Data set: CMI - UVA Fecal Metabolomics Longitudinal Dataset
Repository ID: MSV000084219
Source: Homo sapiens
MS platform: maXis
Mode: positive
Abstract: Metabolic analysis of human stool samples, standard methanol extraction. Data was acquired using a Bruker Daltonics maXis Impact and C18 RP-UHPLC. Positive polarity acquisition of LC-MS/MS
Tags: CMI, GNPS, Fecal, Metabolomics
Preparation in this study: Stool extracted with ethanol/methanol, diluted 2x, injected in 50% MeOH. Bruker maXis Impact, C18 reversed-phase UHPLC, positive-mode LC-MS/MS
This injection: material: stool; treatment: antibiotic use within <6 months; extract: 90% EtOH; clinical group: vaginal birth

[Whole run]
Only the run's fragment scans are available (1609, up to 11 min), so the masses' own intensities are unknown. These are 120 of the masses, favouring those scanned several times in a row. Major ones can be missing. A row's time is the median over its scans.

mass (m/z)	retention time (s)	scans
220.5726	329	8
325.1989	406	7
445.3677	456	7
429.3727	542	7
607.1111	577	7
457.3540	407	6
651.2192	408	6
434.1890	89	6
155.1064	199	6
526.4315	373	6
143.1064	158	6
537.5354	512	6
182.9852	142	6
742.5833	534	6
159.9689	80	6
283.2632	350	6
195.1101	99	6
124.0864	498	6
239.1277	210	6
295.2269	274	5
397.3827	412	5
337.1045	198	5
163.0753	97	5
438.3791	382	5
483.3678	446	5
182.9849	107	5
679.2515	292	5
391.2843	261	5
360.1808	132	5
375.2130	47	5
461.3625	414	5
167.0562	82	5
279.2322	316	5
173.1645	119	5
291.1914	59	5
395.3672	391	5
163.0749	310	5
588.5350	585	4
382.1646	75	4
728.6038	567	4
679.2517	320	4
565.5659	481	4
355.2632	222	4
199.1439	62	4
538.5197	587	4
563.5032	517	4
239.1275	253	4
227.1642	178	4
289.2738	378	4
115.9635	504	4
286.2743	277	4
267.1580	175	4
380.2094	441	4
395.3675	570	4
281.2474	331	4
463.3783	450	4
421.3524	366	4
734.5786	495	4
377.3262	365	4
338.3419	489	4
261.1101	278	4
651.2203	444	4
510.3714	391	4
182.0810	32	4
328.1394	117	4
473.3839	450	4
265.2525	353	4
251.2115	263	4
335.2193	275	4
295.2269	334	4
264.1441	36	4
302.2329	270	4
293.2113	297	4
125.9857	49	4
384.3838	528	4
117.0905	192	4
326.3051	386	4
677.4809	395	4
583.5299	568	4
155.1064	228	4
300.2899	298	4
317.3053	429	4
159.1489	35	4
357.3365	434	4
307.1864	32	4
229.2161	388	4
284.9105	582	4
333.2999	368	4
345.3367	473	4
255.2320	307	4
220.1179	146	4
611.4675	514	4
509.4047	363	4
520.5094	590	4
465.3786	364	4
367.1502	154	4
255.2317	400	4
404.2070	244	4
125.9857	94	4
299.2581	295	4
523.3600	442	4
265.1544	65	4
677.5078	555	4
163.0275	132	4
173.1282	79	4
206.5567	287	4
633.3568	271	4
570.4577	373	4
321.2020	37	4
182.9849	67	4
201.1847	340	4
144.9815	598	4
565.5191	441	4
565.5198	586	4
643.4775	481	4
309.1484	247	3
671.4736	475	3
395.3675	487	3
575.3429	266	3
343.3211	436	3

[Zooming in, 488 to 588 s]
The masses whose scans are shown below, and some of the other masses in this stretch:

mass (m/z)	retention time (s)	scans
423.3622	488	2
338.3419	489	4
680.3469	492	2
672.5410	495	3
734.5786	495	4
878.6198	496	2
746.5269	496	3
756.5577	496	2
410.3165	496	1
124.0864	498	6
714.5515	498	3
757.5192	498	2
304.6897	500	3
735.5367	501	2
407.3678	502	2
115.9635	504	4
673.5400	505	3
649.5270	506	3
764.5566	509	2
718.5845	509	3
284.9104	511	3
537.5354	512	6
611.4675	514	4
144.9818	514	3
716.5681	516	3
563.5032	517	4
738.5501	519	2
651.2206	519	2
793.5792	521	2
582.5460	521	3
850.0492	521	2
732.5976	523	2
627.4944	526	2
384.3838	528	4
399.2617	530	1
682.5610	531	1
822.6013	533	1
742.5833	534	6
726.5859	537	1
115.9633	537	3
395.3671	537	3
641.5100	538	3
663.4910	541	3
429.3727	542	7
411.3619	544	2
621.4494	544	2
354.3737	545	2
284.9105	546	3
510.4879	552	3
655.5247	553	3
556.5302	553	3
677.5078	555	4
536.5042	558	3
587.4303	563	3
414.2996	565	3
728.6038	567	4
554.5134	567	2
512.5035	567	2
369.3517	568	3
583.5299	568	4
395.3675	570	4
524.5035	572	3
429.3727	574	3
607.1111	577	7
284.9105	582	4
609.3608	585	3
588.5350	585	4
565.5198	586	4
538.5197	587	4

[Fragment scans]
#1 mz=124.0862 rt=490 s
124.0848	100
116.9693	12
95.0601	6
Likely inorganic or metal-containing ion. This scan alone may not settle the call.

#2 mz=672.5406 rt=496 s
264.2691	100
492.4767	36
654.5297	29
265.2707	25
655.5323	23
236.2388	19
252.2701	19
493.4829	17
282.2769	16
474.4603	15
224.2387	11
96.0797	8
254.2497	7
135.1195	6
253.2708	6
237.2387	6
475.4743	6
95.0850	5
Level 3: HexCer 18:1;O2/14:0 | C38H73NO8 | [M+H]+. Double-bond positions are not determined.
Peaks: m/z 654.5297 C38H72NO7+ loss of H2O; m/z 492.4767 C32H62NO2+ loss of C6H12O6; m/z 96.0797 C6H10N+; m/z 95.0850 C7H11+

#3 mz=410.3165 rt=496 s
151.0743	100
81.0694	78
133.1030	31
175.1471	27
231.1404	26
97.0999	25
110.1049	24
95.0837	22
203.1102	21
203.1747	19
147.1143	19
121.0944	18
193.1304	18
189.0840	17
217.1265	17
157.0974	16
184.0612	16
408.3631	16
Fragments with one fitting formula: 81.0694 C6H9+.

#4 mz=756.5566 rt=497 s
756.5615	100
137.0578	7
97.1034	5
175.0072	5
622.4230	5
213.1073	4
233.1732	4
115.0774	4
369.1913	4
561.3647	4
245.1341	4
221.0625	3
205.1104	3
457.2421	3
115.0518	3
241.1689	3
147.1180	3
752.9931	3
Tentative composition C40H79NNaO10+. This ion alone may not settle the call.

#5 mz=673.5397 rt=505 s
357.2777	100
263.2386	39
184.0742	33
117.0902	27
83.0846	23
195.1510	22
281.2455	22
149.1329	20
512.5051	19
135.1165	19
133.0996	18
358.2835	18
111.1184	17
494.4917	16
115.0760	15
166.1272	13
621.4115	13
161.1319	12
Fragments with one fitting formula: 161.1319 C12H17+, 135.1165 C10H15+, 117.0902 C6H13O2+.

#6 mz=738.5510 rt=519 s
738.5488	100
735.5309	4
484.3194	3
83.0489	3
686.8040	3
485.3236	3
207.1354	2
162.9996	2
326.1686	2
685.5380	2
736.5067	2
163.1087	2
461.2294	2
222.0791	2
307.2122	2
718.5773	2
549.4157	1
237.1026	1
Tentative composition C40H77NNaO9+. This ion alone may not settle the call.

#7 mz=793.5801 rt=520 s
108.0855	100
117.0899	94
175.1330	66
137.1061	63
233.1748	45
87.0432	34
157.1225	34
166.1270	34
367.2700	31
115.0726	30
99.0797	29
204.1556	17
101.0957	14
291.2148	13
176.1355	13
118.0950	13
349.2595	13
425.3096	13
Fragments with one fitting formula: 101.0957 C6H13O+, 99.0797 C6H11O+.

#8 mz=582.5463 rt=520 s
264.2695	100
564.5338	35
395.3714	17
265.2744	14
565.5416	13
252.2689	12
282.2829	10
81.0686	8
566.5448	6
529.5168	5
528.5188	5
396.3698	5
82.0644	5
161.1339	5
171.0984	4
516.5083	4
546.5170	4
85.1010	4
The ion is C36H72NO4+. This scan alone may not settle the call.

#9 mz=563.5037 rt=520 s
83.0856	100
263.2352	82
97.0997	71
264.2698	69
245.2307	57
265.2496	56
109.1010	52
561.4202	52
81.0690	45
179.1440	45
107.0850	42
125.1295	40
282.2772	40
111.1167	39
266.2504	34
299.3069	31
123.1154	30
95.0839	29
Tentative composition C36H67O4+. Some main peaks are unassigned, so the spectrum may be mixed.

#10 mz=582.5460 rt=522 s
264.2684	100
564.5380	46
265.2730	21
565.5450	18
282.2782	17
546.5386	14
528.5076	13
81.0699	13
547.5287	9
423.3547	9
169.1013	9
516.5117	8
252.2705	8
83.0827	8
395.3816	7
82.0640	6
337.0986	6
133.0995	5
Probably Cer 36:1;O3, C36H71NO4, as [M+H]+.
Peaks: m/z 516.5117 C35H66NO+; m/z 282.2782 C18H36NO+; m/z 264.2684 C18H34N+; m/z 169.1013 C13H13+; m/z 82.0640 C5H8N+; m/z 81.0699 C6H9+

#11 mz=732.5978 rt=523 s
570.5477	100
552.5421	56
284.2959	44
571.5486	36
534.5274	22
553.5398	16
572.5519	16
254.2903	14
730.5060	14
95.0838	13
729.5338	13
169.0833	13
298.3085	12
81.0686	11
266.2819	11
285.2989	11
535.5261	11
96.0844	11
The ion is C41H82NO9+. This scan alone may not settle the call.

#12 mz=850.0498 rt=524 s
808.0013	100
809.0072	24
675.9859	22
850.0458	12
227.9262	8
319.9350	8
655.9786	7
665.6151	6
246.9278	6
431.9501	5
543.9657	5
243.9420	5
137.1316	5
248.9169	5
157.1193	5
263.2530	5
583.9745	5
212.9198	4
Neutral losses: C3H6 to 808.0013. Fragments with one fitting formula: 137.1316 C10H17+.

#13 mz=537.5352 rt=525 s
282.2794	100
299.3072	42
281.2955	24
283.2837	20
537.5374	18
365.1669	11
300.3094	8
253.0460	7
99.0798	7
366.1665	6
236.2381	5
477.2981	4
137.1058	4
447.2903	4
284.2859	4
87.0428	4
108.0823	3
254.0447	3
Tentative composition C34H69N2O2+. This scan alone may not settle the call.

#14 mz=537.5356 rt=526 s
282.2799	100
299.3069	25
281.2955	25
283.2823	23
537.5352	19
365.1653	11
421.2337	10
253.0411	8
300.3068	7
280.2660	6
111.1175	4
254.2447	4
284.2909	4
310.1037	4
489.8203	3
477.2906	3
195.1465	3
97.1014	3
Tentative composition C34H69N2O2+. This scan alone may not settle the call.

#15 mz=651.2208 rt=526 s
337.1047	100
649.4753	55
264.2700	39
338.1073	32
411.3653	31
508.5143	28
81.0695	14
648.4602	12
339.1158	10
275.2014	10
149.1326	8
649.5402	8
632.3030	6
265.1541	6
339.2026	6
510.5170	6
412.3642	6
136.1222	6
Tentative composition C36H36NaO10+. This scan alone may not settle the call.

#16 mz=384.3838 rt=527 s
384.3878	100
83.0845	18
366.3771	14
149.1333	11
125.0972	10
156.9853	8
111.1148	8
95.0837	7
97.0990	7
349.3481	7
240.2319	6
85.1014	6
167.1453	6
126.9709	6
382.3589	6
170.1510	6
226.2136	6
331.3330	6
Fragments with one fitting formula: 85.1014 C6H13+.

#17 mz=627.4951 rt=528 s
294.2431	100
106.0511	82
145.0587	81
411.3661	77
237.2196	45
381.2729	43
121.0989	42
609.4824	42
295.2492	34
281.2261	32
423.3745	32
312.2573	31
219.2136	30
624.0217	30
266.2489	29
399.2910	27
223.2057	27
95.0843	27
Neutral losses: H2O to 609.4824.

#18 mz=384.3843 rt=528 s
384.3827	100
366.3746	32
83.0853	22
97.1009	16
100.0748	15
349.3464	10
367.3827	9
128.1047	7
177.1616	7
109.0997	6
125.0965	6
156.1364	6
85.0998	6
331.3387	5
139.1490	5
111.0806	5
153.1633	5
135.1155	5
The ion is C24H50NO2+. This scan alone may not settle the call.

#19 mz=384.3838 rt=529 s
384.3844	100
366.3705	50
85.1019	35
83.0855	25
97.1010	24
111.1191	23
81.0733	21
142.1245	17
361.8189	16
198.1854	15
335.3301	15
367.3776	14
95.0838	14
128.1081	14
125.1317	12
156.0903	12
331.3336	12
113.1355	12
The ion is C24H50NO2+.

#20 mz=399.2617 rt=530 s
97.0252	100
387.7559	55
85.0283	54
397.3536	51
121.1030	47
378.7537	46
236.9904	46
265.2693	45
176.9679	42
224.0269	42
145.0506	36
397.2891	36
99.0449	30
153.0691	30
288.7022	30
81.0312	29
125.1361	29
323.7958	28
Fragments with one fitting formula: 145.0506 C7H5N4+, 85.0283 C4H5O2+.

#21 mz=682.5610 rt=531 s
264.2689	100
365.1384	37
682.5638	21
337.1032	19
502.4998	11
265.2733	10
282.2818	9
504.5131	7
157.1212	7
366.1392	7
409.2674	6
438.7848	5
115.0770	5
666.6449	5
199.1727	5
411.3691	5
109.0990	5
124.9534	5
The ion is C40H76NO7+.

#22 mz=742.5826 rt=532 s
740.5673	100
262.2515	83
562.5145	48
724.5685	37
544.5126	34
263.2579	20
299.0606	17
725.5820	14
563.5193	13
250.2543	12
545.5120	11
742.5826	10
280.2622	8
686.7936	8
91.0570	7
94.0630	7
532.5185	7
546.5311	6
The ion is C42H80NO9+. This scan alone may not settle the call.

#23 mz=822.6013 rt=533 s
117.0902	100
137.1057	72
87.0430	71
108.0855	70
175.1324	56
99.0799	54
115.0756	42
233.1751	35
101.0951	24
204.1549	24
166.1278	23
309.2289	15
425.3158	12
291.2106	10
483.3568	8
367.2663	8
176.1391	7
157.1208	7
Fragments with one fitting formula: 117.0902 C6H13O2+, 99.0799 C6H11O+.

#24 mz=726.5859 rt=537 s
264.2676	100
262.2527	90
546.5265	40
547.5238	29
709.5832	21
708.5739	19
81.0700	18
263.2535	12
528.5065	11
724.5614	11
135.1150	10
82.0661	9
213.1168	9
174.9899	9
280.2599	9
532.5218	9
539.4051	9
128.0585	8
hexosylceramide; HexCer 36:2;O2; C42H79NO8; [M+H]+. Only the total of carbons and double bonds is known.
Peaks: m/z 709.5832 C42H79NO7+•; m/z 708.5739 C42H78NO7+ loss of H2O; m/z 547.5238 C40H67+; m/z 264.2676 C18H34N+; m/z 262.2527 C18H32N+; m/z 81.0700 C6H9+

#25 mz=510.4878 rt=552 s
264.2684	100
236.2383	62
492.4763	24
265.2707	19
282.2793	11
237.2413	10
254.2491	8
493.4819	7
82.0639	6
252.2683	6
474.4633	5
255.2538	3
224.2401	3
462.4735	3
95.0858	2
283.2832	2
The fragments point to ceramide: Cer 18:1;O2/14:0, C32H63NO3, [M+H]+.
Peaks: m/z 492.4763 C32H62NO2+ loss of H2O; m/z 282.2793 C18H36NO+; m/z 264.2684 C18H34N+; m/z 252.2683 C17H34N+; m/z 82.0639 C5H8N+

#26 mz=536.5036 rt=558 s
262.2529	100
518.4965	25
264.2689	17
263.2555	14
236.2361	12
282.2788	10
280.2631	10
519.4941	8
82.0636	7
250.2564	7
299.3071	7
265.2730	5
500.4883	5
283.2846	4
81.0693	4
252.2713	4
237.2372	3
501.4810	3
Likely formula C34H65NO3 ([M+H]+, ion C34H66NO3+). Likely class: Sphingolipids.
Peaks: m/z 282.2788 C18H36NO+; m/z 280.2631 C18H34NO+; m/z 262.2529 C18H32N+; m/z 236.2361 C16H30N+; m/z 81.0693 C6H9+

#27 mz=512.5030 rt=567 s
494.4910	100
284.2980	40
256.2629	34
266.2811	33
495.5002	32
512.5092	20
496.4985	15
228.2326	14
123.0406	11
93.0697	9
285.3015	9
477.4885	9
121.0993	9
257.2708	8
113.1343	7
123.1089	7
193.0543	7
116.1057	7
Likely formula C32H65NO3 ([M+H]+, ion C32H66NO3+). Likely class: Sphingolipids.
Peaks: m/z 494.4910 C32H64NO2+ loss of H2O; m/z 256.2629 C16H34NO+; m/z 116.1057 C6H14NO+; m/z 93.0697 C7H9+

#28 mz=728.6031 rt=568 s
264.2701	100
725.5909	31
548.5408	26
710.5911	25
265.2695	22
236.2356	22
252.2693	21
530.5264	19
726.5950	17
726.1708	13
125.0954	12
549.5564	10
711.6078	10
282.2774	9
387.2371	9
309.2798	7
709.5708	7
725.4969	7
The ion is C42H82NO8+.

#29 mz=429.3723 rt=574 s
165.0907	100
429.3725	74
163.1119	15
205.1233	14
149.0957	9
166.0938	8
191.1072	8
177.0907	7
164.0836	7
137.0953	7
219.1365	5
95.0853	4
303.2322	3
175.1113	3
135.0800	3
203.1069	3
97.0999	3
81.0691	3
The ion is C29H49O2+. Likely class: Prenol lipids.
Candidates for C29H48O2 [M+H]+, with the chance of each: Cc1c(C)c2c(c(C)c1O)CCC(C)(C=CCC(C)CCCC(C)CCCC(C)C)O2: 0.26; none of these: 0.74
Peaks: m/z 429.3725 C29H49O2+ precursor; m/z 219.1365 C14H19O2+; m/z 177.0907 C11H13O2+; m/z 165.0907 C10H13O2+; m/z 163.1119 C11H15O+; m/z 149.0957 C10H13O+; m/z 137.0953 C9H13O+

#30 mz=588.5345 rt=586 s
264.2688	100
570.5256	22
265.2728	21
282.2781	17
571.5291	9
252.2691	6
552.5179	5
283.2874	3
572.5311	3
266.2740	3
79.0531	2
Likely formula C38H69NO3 ([M+H]+, ion C38H70NO3+). Likely class: Sphingolipids.
Peaks: m/z 282.2781 C18H36NO+; m/z 264.2688 C18H34N+

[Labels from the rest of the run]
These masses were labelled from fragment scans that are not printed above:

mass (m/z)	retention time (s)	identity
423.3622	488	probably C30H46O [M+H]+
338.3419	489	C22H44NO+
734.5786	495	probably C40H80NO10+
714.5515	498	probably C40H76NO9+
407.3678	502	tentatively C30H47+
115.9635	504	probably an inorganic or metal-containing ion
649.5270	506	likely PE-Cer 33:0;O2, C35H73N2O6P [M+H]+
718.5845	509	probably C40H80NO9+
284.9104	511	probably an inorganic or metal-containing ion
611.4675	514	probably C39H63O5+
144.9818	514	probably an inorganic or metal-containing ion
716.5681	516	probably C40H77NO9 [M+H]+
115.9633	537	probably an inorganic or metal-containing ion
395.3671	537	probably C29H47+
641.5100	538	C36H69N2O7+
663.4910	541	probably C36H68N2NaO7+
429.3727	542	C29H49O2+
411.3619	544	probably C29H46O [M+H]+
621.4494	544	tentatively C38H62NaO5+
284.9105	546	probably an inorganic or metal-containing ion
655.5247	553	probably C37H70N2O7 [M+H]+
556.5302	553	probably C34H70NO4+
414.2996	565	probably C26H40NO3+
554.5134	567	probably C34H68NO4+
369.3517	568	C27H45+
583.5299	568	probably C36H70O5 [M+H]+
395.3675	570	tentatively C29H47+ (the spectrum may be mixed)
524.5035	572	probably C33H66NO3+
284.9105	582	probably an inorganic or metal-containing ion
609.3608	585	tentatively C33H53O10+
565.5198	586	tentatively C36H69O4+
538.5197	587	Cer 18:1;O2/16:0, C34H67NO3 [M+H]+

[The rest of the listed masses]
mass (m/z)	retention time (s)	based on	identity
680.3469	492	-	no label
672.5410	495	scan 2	HexCer 18:1;O2/14:0, C38H73NO8 [M+H]+
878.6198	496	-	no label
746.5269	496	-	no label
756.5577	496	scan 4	tentatively C40H79NNaO10+
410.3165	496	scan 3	no label
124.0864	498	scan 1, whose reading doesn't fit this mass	no label
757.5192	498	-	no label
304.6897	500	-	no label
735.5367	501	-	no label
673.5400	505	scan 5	no label
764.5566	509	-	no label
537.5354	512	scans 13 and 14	tentatively C34H69N2O2+
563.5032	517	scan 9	tentatively C36H67O4+ (the spectrum may be mixed)
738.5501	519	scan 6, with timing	probably [M+Na]+ of the molecule that gives 716.5681 (C40H77NO9)
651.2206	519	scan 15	tentatively C36H36NaO10+
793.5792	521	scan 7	no label
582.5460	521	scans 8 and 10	likely Cer 36:1;O3, C36H71NO4 [M+H]+
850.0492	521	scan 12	no label
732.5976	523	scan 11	probably C41H82NO9+
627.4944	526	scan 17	no label
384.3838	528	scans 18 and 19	probably C24H50NO2+
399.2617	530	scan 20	no label
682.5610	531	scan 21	probably C40H76NO7+
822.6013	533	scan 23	no label
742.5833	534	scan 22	probably C42H80NO9+
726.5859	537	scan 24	HexCer 36:2;O2, C42H79NO8 [M+H]+
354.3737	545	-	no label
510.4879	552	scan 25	Cer 18:1;O2/14:0, C32H63NO3 [M+H]+
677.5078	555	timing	probably [M+Na]+ of the molecule that gives 655.5247 (C37H70N2O7)
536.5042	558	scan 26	probably C34H65NO3 [M+H]+
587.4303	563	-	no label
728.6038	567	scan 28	probably C42H82NO8+
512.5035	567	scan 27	probably C32H65NO3 [M+H]+
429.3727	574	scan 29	C29H49O2+
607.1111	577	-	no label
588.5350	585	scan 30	probably C38H69NO3 [M+H]+

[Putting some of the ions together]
- At 516 s, 2 masses probably come from one molecule, C40H77NO9: 716.5681 [M+H]+ and 738.5501 [M+Na]+.
- At 553 s, 2 masses probably come from one molecule, C37H70N2O7: 655.5247 [M+H]+ and 677.5078 [M+Na]+.